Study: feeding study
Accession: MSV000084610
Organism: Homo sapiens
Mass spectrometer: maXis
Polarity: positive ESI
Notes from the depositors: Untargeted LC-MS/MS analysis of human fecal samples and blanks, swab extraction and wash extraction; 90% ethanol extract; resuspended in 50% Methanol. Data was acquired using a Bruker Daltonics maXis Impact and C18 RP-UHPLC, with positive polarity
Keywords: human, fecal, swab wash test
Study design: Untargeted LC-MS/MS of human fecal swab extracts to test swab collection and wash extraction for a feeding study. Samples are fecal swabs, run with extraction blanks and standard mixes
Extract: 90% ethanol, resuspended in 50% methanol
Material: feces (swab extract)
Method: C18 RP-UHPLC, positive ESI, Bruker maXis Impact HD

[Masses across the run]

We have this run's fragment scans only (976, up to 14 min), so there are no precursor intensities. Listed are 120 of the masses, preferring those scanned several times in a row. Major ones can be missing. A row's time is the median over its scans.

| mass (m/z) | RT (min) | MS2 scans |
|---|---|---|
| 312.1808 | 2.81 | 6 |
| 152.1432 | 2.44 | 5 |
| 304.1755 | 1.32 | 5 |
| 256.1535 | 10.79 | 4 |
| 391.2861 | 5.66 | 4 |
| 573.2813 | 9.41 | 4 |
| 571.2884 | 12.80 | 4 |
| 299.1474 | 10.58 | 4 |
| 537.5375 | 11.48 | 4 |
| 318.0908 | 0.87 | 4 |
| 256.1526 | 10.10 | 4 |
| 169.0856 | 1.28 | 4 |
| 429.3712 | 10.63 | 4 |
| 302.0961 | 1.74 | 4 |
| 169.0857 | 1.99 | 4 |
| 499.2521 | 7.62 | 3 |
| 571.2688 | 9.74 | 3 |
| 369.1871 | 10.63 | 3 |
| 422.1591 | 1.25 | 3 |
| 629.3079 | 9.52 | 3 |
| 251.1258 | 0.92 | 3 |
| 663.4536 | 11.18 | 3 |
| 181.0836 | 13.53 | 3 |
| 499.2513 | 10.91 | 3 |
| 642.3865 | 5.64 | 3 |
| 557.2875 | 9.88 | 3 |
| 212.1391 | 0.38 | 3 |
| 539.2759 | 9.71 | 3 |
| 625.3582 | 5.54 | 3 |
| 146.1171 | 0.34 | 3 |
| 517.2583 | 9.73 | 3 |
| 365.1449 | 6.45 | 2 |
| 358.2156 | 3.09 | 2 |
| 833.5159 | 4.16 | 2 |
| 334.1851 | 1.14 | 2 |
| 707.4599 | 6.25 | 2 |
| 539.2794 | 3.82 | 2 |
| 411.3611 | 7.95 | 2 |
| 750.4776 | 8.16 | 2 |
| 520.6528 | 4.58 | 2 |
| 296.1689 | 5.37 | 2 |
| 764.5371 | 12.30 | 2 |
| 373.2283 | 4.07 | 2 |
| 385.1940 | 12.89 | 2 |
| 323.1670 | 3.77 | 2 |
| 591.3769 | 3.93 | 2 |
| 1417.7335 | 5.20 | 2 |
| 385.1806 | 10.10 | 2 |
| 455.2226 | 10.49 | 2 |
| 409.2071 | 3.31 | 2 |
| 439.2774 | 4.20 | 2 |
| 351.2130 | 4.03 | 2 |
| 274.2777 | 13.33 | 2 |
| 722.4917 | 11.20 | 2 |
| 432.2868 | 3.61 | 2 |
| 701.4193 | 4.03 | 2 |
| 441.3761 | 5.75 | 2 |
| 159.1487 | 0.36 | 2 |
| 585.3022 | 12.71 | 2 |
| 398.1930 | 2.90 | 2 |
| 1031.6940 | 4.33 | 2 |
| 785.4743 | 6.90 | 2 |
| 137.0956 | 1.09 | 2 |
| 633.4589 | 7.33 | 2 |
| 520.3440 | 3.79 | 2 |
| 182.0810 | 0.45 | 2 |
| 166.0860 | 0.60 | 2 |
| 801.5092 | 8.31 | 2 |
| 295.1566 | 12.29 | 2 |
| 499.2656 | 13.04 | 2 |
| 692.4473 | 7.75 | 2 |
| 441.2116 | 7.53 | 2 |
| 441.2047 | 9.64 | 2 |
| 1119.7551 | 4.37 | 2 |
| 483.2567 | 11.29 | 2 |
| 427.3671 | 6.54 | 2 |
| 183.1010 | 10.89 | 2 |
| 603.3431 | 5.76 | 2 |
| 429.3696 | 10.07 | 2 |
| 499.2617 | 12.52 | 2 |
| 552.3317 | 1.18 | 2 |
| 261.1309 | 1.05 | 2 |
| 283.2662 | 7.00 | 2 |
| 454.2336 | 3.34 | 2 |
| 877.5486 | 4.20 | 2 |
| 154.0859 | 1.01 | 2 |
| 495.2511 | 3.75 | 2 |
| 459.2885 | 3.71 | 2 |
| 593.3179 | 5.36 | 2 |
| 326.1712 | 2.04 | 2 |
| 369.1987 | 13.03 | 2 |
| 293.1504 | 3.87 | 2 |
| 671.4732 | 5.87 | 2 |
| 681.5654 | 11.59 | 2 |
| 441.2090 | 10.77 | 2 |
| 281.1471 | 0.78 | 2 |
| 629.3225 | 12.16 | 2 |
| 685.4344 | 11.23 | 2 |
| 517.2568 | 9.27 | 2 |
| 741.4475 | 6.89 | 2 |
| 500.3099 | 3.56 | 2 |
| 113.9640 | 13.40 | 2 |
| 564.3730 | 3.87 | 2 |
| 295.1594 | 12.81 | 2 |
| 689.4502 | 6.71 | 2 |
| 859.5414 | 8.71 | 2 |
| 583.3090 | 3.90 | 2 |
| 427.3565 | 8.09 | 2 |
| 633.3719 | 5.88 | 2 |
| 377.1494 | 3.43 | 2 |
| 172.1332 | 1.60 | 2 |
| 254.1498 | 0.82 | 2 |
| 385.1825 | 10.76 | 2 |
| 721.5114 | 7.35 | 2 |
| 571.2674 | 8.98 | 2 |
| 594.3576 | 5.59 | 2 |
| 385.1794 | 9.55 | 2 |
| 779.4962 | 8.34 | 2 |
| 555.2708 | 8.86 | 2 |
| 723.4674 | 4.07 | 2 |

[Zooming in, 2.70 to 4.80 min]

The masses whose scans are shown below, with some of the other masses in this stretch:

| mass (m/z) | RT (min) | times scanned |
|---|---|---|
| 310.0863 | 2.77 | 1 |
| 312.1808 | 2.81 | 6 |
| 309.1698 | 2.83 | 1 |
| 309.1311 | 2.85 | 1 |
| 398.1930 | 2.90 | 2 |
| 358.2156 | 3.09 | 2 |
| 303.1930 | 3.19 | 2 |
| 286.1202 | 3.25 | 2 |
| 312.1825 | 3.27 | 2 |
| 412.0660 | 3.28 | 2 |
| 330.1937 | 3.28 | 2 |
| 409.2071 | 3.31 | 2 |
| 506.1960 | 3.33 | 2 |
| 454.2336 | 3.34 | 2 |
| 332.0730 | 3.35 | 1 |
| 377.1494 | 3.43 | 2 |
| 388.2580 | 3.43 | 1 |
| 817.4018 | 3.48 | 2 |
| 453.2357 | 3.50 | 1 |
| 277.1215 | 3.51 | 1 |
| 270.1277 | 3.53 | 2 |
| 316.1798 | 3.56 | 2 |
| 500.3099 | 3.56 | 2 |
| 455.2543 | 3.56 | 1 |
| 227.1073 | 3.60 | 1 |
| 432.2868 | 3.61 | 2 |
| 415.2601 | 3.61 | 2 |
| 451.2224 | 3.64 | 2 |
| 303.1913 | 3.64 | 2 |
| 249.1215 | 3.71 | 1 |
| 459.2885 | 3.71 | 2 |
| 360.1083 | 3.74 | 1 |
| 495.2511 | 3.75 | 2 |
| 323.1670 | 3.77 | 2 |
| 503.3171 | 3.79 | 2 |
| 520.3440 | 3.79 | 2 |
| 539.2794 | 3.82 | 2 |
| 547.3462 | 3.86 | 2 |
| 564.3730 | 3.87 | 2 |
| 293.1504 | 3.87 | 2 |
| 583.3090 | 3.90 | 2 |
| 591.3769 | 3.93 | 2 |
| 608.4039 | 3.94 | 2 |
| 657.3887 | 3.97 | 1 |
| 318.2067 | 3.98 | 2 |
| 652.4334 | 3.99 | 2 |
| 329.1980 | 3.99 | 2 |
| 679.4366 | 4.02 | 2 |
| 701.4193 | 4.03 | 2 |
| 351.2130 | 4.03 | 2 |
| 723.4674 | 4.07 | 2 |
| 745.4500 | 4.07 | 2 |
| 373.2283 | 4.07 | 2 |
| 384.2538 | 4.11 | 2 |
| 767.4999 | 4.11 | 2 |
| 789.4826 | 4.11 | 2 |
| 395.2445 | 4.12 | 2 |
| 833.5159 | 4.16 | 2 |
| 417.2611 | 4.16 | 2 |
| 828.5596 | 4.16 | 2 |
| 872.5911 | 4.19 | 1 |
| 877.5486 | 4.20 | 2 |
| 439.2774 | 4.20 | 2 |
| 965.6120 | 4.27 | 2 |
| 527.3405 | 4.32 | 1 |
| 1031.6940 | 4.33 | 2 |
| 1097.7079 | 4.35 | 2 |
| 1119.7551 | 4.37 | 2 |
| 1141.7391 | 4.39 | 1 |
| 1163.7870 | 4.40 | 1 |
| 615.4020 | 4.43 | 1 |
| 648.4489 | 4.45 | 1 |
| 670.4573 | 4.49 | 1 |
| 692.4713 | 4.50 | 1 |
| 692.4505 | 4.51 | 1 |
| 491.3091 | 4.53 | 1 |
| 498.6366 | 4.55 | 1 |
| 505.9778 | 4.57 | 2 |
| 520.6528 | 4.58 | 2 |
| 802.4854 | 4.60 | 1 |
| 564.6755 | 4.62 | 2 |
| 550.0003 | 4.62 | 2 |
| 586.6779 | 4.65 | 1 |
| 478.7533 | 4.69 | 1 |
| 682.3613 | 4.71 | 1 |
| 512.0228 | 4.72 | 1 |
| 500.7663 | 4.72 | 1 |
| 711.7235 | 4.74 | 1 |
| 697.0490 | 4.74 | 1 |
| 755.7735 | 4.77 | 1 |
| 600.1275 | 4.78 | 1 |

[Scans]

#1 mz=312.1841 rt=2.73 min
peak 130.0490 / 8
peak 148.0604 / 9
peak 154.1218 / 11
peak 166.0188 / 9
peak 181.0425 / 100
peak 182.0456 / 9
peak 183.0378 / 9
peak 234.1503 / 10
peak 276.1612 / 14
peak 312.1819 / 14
Mass differences fit 2 H2O to 276.1612. No confident formula. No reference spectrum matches.

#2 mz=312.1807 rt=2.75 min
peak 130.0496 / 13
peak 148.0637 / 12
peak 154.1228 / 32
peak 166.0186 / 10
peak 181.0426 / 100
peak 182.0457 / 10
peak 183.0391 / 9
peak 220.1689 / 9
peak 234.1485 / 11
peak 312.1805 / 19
The ion is C16H26NO5+. This scan alone may not settle the call. Much of the strong signal is not assigned to this ion.

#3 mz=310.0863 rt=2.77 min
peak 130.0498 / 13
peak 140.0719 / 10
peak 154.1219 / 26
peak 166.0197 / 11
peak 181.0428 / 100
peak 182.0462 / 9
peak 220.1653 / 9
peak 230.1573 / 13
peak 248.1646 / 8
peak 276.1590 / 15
Mass differences fit C5H7NO3 to 181.0428. By mass alone: 130.0498 C5H8NO3+. Tentative formulas, best first: C13H16N3O4S+, score 0.13. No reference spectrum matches.

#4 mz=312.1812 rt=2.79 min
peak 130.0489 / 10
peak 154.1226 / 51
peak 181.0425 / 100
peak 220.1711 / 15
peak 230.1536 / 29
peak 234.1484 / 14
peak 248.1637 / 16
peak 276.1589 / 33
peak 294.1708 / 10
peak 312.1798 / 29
The ion is C16H26NO5+. This scan alone may not settle the call.
Peak assignments:
- 130.0489 = C5H8NO3+
- 154.1226 = C9H16NO+
- 230.1536 = C15H20NO+
- 234.1484 = C14H20NO2+ (C2H6O3 lost)
- 248.1637 = C15H22NO2+ (CH2O2 + H2O lost)
- 276.1589 = C16H22NO3+ (2 H2O lost)
- 294.1708 = C16H24NO4+ (H2O lost)
- 312.1798 = precursor

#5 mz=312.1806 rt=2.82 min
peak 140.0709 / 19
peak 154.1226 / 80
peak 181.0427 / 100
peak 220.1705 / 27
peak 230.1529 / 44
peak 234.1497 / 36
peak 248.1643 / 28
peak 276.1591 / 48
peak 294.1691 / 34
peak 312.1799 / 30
The ion is C16H26NO5+. This scan alone may not settle the call.
Peak assignments:
- 140.0709 = C7H10NO2+
- 154.1226 = C9H16NO+
- 220.1705 = C14H22NO+ (C2H4O4 lost)
- 230.1529 = C15H20NO+
- 234.1497 = C14H20NO2+ (C2H6O3 lost)
- 248.1643 = C15H22NO2+ (CH2O2 + H2O lost)
- 276.1591 = C16H22NO3+ (2 H2O lost)
- 294.1691 = C16H24NO4+ (H2O lost)
- 312.1799 = precursor

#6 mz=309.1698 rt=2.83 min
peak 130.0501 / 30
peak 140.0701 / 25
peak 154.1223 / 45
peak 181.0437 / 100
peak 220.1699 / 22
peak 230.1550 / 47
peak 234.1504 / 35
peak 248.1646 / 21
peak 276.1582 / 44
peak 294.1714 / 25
Best ion formula, uncertain: C17H25O5+. This spectrum alone may not be enough to confirm it. Much of the strong signal is not assigned to this ion.

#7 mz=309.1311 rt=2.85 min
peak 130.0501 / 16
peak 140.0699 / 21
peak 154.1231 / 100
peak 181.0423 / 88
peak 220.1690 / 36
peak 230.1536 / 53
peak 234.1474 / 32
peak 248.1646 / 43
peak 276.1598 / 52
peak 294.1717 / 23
By mass alone: 154.1231 C9H16NO+, 130.0501 C5H8NO3+. No confident formula. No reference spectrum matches.

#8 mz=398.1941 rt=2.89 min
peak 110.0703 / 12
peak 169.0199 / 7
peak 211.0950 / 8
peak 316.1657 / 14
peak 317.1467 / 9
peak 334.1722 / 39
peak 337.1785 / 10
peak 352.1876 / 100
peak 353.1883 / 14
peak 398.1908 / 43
Best ion formula, uncertain: C18H28N3O7+.
Peak assignments:
- 110.0703 = C5H8N3+
- 211.0950 = C11H15O4+
- 316.1657 = C17H22N3O3+
- 352.1876 = C17H26N3O5+ (CH2O2 lost)
- 398.1908 = precursor

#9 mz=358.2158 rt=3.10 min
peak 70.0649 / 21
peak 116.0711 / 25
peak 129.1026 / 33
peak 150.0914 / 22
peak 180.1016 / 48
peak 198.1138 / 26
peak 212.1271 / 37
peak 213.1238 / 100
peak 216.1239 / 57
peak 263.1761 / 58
By mass alone: 129.1026 C6H13N2O+, 116.0711 C5H10NO2+, 70.0649 C4H8N+. Possible markers: 70.0649 (proline immonium). Tentative formulas, best first: C17H32N3O3S+, score 0.11. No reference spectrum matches.

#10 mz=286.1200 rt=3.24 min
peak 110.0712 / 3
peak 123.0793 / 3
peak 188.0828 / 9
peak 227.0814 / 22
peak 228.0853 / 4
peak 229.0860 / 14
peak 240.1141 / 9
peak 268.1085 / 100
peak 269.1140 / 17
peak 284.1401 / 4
Mass differences fit H2O to 268.1085. Tentative formulas, best first: C15H16N3O3+, score 0.56; C14H21ClNO3+, score 0.10. The first would be C15H15N3O3 as [M+H]+. Under C15H16N3O3+: assigned product ions: 268.1085 C15H14N3O2+, 240.1141 C14H14N3O+, 229.0860 C14H13O3+, 227.0814 C13H11N2O2+. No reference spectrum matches.

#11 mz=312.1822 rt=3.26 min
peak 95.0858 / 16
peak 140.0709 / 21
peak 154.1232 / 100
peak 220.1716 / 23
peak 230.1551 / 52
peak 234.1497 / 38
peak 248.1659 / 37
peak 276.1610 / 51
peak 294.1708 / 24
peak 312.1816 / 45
The ion is C16H26NO5+.
Peak assignments:
- 95.0858 = C7H11+
- 140.0709 = C7H10NO2+
- 154.1232 = C9H16NO+
- 230.1551 = C15H20NO+
- 234.1497 = C14H20NO2+ (C2H6O3 lost)
- 294.1708 = C16H24NO4+ (H2O lost)
- 312.1816 = precursor

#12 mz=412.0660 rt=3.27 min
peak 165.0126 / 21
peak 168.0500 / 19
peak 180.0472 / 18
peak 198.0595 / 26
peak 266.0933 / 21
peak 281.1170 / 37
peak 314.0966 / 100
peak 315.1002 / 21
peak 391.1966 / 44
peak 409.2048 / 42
Likely formula C16H17N3O6S2 ([M+H]+, ion C16H18N3O6S2+).
Structure candidates for C16H17N3O6S2 [M+H]+, most likely first:
- COc1c(C)cnc(CSc2nc3ccc(O)cc3[nH]2)c1COS(=O)(=O)O (in silico): 0.07
- COc1c(COS(=O)(=O)O)cnc(CSc2nc3ccc(O)cc3[nH]2)c1C (in silico): 0.04
- other: 0.89
Peak assignments:
- 165.0126 = C3H5N2O6+
- 180.0472 = C9H10NOS+
- 314.0966 = C16H16N3O2S+ (H2O4S lost)

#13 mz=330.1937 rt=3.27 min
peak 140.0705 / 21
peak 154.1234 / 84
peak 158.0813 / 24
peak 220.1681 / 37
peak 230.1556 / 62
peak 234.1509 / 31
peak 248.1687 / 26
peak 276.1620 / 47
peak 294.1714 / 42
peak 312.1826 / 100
Mass differences fit H2O to 312.1826, 2 H2O to 294.1714, 3 H2O to 276.1620. By mass alone: 154.1234 C9H16NO+. No confident formula. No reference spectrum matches.

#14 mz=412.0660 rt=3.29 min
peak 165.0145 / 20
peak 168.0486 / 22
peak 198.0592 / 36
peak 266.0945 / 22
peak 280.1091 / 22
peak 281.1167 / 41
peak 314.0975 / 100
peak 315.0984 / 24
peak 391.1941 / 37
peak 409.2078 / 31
Likely formula C16H17N3O6S2 ([M+H]+, ion C16H18N3O6S2+).

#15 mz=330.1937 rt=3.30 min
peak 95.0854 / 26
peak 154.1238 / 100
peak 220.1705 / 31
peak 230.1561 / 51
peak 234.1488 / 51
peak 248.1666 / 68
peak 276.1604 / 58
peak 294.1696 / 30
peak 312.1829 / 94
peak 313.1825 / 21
Mass differences fit H2O to 312.1829, 3 H2O to 276.1604. By mass alone: 95.0854 C7H11+. No confident formula. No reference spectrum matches.

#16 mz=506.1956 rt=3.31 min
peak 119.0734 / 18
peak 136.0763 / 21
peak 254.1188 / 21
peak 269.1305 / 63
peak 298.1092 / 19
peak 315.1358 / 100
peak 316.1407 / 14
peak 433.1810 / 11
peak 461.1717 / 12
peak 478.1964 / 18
Likely formula C27H27N3O7 ([M+H]+, ion C27H28N3O7+).
Structure candidates for C27H27N3O7 [M+H]+, most likely first:
- NC1Cc2ccc(O)c(c2)Oc2ccc(cc2)CC(C(=O)O)NC(=O)C(Cc2ccc(O)cc2)NC1=O (in silico): 0.14
- NC1Cc2ccc(cc2)Oc2cc(ccc2O)CC(C(=O)O)N=C(O)C(Cc2ccc(O)cc2)N=C1O (in silico): 0.03
- other: 0.83
Peak assignments:
- 119.0734 = C8H9N+•
- 136.0763 = C8H10NO+
- 254.1188 = C16H16NO2+
- 269.1305 = C21H17+
- 298.1092 = C20H14N2O+•
- 461.1717 = C26H25N2O6+ (CH3NO lost)
- 478.1964 = C26H28N3O6+ (CO lost)

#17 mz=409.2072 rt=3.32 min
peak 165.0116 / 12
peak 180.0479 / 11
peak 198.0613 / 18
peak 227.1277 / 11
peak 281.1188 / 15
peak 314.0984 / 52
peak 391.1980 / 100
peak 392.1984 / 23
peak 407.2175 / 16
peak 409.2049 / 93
Best ion formula, uncertain: C19H29N4O6+. This scan alone may not settle the call.

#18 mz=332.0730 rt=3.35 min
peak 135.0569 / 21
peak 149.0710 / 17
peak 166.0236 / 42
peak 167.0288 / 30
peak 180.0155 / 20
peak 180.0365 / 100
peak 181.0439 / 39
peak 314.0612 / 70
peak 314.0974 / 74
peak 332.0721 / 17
Mass differences fit H2O to 314.0612. By mass alone: 166.0236 C6H4N3O3+. No confident formula. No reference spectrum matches.

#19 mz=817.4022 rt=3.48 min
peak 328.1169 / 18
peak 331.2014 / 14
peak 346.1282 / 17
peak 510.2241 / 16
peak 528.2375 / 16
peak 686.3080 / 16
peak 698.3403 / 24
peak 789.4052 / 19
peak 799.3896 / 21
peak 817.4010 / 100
Mass differences fit H2O to 799.3896, CO to 789.4052. No confident formula. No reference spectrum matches.

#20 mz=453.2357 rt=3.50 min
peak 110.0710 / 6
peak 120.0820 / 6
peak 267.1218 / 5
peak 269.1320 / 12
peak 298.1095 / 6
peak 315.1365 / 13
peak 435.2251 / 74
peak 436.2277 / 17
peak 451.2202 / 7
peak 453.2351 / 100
Mass differences fit H2O to 435.2251. No confident formula. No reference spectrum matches.

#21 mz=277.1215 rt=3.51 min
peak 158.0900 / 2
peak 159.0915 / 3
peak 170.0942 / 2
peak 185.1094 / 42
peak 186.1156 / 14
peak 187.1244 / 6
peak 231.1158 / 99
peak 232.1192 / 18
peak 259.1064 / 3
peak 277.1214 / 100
Mass differences fit CH2O2 to 231.1158. Tentative formulas, best first: C11H21N2O4S+, score 0.49. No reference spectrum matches.

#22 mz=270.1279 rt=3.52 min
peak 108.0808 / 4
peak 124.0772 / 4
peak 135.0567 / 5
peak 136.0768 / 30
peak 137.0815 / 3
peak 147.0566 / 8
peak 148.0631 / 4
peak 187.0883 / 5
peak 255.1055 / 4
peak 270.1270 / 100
By mass alone: 108.0808 C7H10N+. No confident formula. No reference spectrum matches.

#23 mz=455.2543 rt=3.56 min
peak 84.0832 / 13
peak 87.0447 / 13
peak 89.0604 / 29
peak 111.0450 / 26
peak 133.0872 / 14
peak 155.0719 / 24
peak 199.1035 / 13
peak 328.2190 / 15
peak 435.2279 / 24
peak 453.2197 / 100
By mass alone: 111.0450 C6H7O2+, 89.0604 C4H9O2+, 87.0447 C4H7O2+. Possible markers: 89.0604 (polyethylene glycol unit). No confident formula. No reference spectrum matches.

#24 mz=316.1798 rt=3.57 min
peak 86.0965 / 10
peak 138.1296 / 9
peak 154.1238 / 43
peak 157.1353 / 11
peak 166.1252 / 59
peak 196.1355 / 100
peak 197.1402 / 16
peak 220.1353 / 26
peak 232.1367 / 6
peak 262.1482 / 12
Mass differences fit 3 H2O to 262.1482. By mass alone: 86.0965 C5H12N+. No confident formula. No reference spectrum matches.

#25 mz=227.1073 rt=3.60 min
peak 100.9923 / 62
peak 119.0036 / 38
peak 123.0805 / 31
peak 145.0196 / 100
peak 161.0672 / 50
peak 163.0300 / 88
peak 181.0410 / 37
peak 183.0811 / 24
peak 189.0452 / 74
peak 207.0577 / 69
No confident formula. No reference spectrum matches.

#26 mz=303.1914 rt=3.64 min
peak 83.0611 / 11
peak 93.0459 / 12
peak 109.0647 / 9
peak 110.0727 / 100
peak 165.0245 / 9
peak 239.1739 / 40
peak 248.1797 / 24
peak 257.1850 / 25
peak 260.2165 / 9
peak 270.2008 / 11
Mass differences fit CH2O2 to 257.1850, CH2O2 + H2O to 239.1739. By mass alone: 83.0611 C4H7N2+. Tentative formulas, best first: C14H27N2O5+, score 0.45. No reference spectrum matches.

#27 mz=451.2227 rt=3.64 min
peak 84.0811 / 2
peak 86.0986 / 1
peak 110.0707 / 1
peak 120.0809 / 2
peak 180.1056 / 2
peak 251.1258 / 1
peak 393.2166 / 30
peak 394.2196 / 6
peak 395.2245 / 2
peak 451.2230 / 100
Best ion formula, uncertain: C26H31N2O5+.
Peak assignments:
- 84.0811 = C5H10N+
- 120.0809 = C8H10N+
- 393.2166 = C24H29N2O3+ (C2H2O2 lost)
- 451.2230 = precursor

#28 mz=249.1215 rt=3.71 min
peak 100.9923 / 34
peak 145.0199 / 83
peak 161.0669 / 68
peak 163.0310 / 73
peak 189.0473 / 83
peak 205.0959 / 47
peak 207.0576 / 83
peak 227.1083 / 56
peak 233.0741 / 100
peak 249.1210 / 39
Best ion formula, uncertain: C13H17N2O3+. This spectrum alone may not be enough to confirm it. Much of the strong signal is not assigned to this ion.

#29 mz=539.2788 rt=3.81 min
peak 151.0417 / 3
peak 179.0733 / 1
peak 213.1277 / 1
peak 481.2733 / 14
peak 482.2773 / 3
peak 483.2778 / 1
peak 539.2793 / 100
Tentative formulas, best first: C27H43N2O7S+, score 0.12. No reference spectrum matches.

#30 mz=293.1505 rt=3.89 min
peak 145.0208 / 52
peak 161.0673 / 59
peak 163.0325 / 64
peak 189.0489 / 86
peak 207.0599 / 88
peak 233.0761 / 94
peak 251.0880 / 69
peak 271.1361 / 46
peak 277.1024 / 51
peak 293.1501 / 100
No confident formula. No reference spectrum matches.

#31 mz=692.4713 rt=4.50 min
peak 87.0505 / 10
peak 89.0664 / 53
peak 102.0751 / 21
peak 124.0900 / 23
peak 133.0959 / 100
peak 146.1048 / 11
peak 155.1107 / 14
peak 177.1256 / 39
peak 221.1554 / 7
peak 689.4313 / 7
By mass alone: 133.0959 C5H13N2O2+. No confident formula. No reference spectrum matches.

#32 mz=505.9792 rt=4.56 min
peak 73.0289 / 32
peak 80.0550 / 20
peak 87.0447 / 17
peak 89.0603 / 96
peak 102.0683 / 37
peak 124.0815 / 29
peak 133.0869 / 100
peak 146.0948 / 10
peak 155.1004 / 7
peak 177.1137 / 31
By mass alone: 89.0603 C4H9O2+, 87.0447 C4H7O2+, 73.0289 C3H5O2+. Possible markers: 89.0603 (polyethylene glycol unit). No confident formula. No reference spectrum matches.

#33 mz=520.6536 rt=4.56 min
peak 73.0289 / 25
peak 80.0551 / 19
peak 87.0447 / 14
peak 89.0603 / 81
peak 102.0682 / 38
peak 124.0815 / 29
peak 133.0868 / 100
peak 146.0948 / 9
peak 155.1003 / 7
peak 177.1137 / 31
By mass alone: 89.0603 C4H9O2+, 87.0447 C4H7O2+, 73.0289 C3H5O2+. Possible markers: 89.0603 (polyethylene glycol unit). No confident formula. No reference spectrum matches.

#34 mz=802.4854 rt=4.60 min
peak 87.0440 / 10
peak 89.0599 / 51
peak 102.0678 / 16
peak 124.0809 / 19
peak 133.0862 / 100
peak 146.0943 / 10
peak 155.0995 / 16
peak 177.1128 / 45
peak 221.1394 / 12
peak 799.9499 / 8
By mass alone: 133.0862 C6H13O3+, 89.0599 C4H9O2+, 87.0440 C4H7O2+. Possible markers: 133.0862 (polyethylene glycol unit), 89.0599 (polyethylene glycol unit). No confident formula. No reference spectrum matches.

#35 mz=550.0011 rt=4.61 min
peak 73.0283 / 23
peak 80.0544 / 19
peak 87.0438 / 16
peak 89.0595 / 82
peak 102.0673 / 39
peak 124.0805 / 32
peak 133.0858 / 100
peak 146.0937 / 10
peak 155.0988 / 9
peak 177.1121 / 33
By mass alone: 89.0595 C4H9O2+, 87.0438 C4H7O2+, 73.0283 C3H5O2+. Possible markers: 89.0595 (polyethylene glycol unit). No confident formula. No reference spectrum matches.

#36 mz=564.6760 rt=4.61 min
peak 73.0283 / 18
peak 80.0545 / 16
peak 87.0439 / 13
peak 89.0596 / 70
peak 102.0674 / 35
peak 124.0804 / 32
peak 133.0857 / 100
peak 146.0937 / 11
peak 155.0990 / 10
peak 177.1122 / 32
By mass alone: 89.0596 C4H9O2+, 87.0439 C4H7O2+, 73.0283 C3H5O2+. Possible markers: 89.0596 (polyethylene glycol unit). No confident formula. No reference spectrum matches.

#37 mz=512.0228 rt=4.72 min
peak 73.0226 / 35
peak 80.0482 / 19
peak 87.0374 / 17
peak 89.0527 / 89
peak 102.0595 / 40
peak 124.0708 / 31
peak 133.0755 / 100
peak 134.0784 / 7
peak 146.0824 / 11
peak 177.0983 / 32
By mass alone: 133.0755 C8H9N2+. No confident formula. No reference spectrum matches.

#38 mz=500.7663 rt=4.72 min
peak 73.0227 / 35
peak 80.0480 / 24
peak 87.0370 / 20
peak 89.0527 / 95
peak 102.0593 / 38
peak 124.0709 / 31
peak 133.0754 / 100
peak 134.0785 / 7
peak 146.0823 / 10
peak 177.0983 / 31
By mass alone: 133.0754 C8H9N2+. No confident formula. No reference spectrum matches.

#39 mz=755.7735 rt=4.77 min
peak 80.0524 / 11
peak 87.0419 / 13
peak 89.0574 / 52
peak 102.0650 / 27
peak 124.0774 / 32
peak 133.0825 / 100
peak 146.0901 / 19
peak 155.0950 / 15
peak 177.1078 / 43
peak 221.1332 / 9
By mass alone: 102.0650 C3H8N3O+. No confident formula. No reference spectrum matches.

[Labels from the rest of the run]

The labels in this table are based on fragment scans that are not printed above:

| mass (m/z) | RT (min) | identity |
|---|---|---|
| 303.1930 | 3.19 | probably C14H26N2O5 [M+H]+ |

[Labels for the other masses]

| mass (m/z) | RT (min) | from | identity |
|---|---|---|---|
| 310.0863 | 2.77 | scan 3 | unlabelled |
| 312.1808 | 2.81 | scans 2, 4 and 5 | probably C16H26NO5+ (the spectrum may be mixed) |
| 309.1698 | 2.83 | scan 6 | tentatively C17H25O5+ (the spectrum may be mixed) |
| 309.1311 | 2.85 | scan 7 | unlabelled |
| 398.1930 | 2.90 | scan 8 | tentatively C18H28N3O7+ |
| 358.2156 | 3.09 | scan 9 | unlabelled |
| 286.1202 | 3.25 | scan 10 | unlabelled |
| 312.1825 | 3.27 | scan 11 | C16H26NO5+ |
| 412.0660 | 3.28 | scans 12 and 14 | probably C16H17N3O6S2 [M+H]+ |
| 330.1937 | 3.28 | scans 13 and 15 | unlabelled |
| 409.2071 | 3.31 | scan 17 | tentatively C19H29N4O6+ |
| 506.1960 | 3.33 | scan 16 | probably C27H27N3O7 [M+H]+ |
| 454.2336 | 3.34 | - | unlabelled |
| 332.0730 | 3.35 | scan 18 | unlabelled |
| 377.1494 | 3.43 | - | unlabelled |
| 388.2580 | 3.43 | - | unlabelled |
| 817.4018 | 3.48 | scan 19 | unlabelled |
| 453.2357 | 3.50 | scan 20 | unlabelled |
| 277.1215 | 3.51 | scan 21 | unlabelled |
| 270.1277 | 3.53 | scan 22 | unlabelled |
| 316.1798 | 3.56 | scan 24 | unlabelled |
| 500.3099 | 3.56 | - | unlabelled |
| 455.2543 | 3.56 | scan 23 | unlabelled |
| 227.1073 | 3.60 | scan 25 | unlabelled |
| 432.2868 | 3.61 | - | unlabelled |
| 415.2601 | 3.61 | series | likely a PEG-type polymer or detergent, one of a series 44.026 Da apart in neutral mass |
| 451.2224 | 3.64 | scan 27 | tentatively C26H31N2O5+ |
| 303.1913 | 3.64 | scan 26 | unlabelled |
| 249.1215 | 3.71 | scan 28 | tentatively C13H17N2O3+ (the spectrum may be mixed) |
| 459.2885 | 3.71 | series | likely a PEG-type polymer or detergent, one of a series 44.026 Da apart in neutral mass |
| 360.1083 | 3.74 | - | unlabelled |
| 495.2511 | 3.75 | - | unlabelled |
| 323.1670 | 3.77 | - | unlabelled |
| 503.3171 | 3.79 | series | likely a PEG-type polymer or detergent, one of a series 44.026 Da apart in neutral mass |
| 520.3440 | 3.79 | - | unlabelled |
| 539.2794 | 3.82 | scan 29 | unlabelled |
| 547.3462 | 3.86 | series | likely a PEG-type polymer or detergent, one of a series 44.026 Da apart in neutral mass |
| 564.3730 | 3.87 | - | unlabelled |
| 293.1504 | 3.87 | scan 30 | unlabelled |
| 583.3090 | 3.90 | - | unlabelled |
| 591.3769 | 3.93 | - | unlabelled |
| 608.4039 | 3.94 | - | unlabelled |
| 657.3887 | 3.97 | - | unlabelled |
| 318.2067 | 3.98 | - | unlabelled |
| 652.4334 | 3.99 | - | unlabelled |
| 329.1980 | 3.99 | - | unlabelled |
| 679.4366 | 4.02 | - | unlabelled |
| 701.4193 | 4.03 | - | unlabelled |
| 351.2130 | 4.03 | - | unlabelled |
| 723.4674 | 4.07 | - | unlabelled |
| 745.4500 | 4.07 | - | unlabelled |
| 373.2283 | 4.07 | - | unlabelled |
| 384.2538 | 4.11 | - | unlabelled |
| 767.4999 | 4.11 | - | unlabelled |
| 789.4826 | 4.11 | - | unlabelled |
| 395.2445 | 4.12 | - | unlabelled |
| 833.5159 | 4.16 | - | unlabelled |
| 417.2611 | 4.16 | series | likely a PEG-type polymer or detergent, one of a series 44.026 Da apart in neutral mass |
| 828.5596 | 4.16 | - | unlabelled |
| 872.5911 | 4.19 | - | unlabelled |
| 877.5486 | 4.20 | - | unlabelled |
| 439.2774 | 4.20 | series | likely a PEG-type polymer or detergent, one of a series 44.026 Da apart in neutral mass |
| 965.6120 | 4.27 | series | likely a PEG-type polymer or detergent, one of a series 44.026 Da apart in neutral mass |
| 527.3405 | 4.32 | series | likely a PEG-type polymer or detergent, one of a series 44.026 Da apart in neutral mass |
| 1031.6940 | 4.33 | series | likely a PEG-type polymer or detergent, one of a series 44.026 Da apart in neutral mass |
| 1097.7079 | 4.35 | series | likely a PEG-type polymer or detergent, one of a series 44.026 Da apart in neutral mass |
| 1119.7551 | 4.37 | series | likely a PEG-type polymer or detergent, one of a series 44.026 Da apart in neutral mass |
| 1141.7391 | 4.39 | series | likely a PEG-type polymer or detergent, one of a series 44.026 Da apart in neutral mass |
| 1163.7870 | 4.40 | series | likely a PEG-type polymer or detergent, one of a series 44.026 Da apart in neutral mass |
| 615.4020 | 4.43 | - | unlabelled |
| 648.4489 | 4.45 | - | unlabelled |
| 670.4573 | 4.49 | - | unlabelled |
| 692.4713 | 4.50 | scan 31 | unlabelled |
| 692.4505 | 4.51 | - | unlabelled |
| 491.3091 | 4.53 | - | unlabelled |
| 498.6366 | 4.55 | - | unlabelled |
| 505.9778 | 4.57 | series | likely a PEG-type polymer or detergent, one of a series 44.026 Da apart in neutral mass |
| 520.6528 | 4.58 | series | likely a PEG-type polymer or detergent, one of a series 44.026 Da apart in neutral mass |
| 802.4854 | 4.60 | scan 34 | unlabelled |
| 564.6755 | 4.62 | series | likely a PEG-type polymer or detergent, one of a series 44.026 Da apart in neutral mass |
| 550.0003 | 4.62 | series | likely a PEG-type polymer or detergent, one of a series 44.026 Da apart in neutral mass |
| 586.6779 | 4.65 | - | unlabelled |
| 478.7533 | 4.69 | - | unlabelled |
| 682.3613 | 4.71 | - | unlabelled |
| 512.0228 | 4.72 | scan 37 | unlabelled |
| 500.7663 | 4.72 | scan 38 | unlabelled |
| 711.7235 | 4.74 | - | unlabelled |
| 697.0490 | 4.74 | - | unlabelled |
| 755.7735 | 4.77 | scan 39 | unlabelled |
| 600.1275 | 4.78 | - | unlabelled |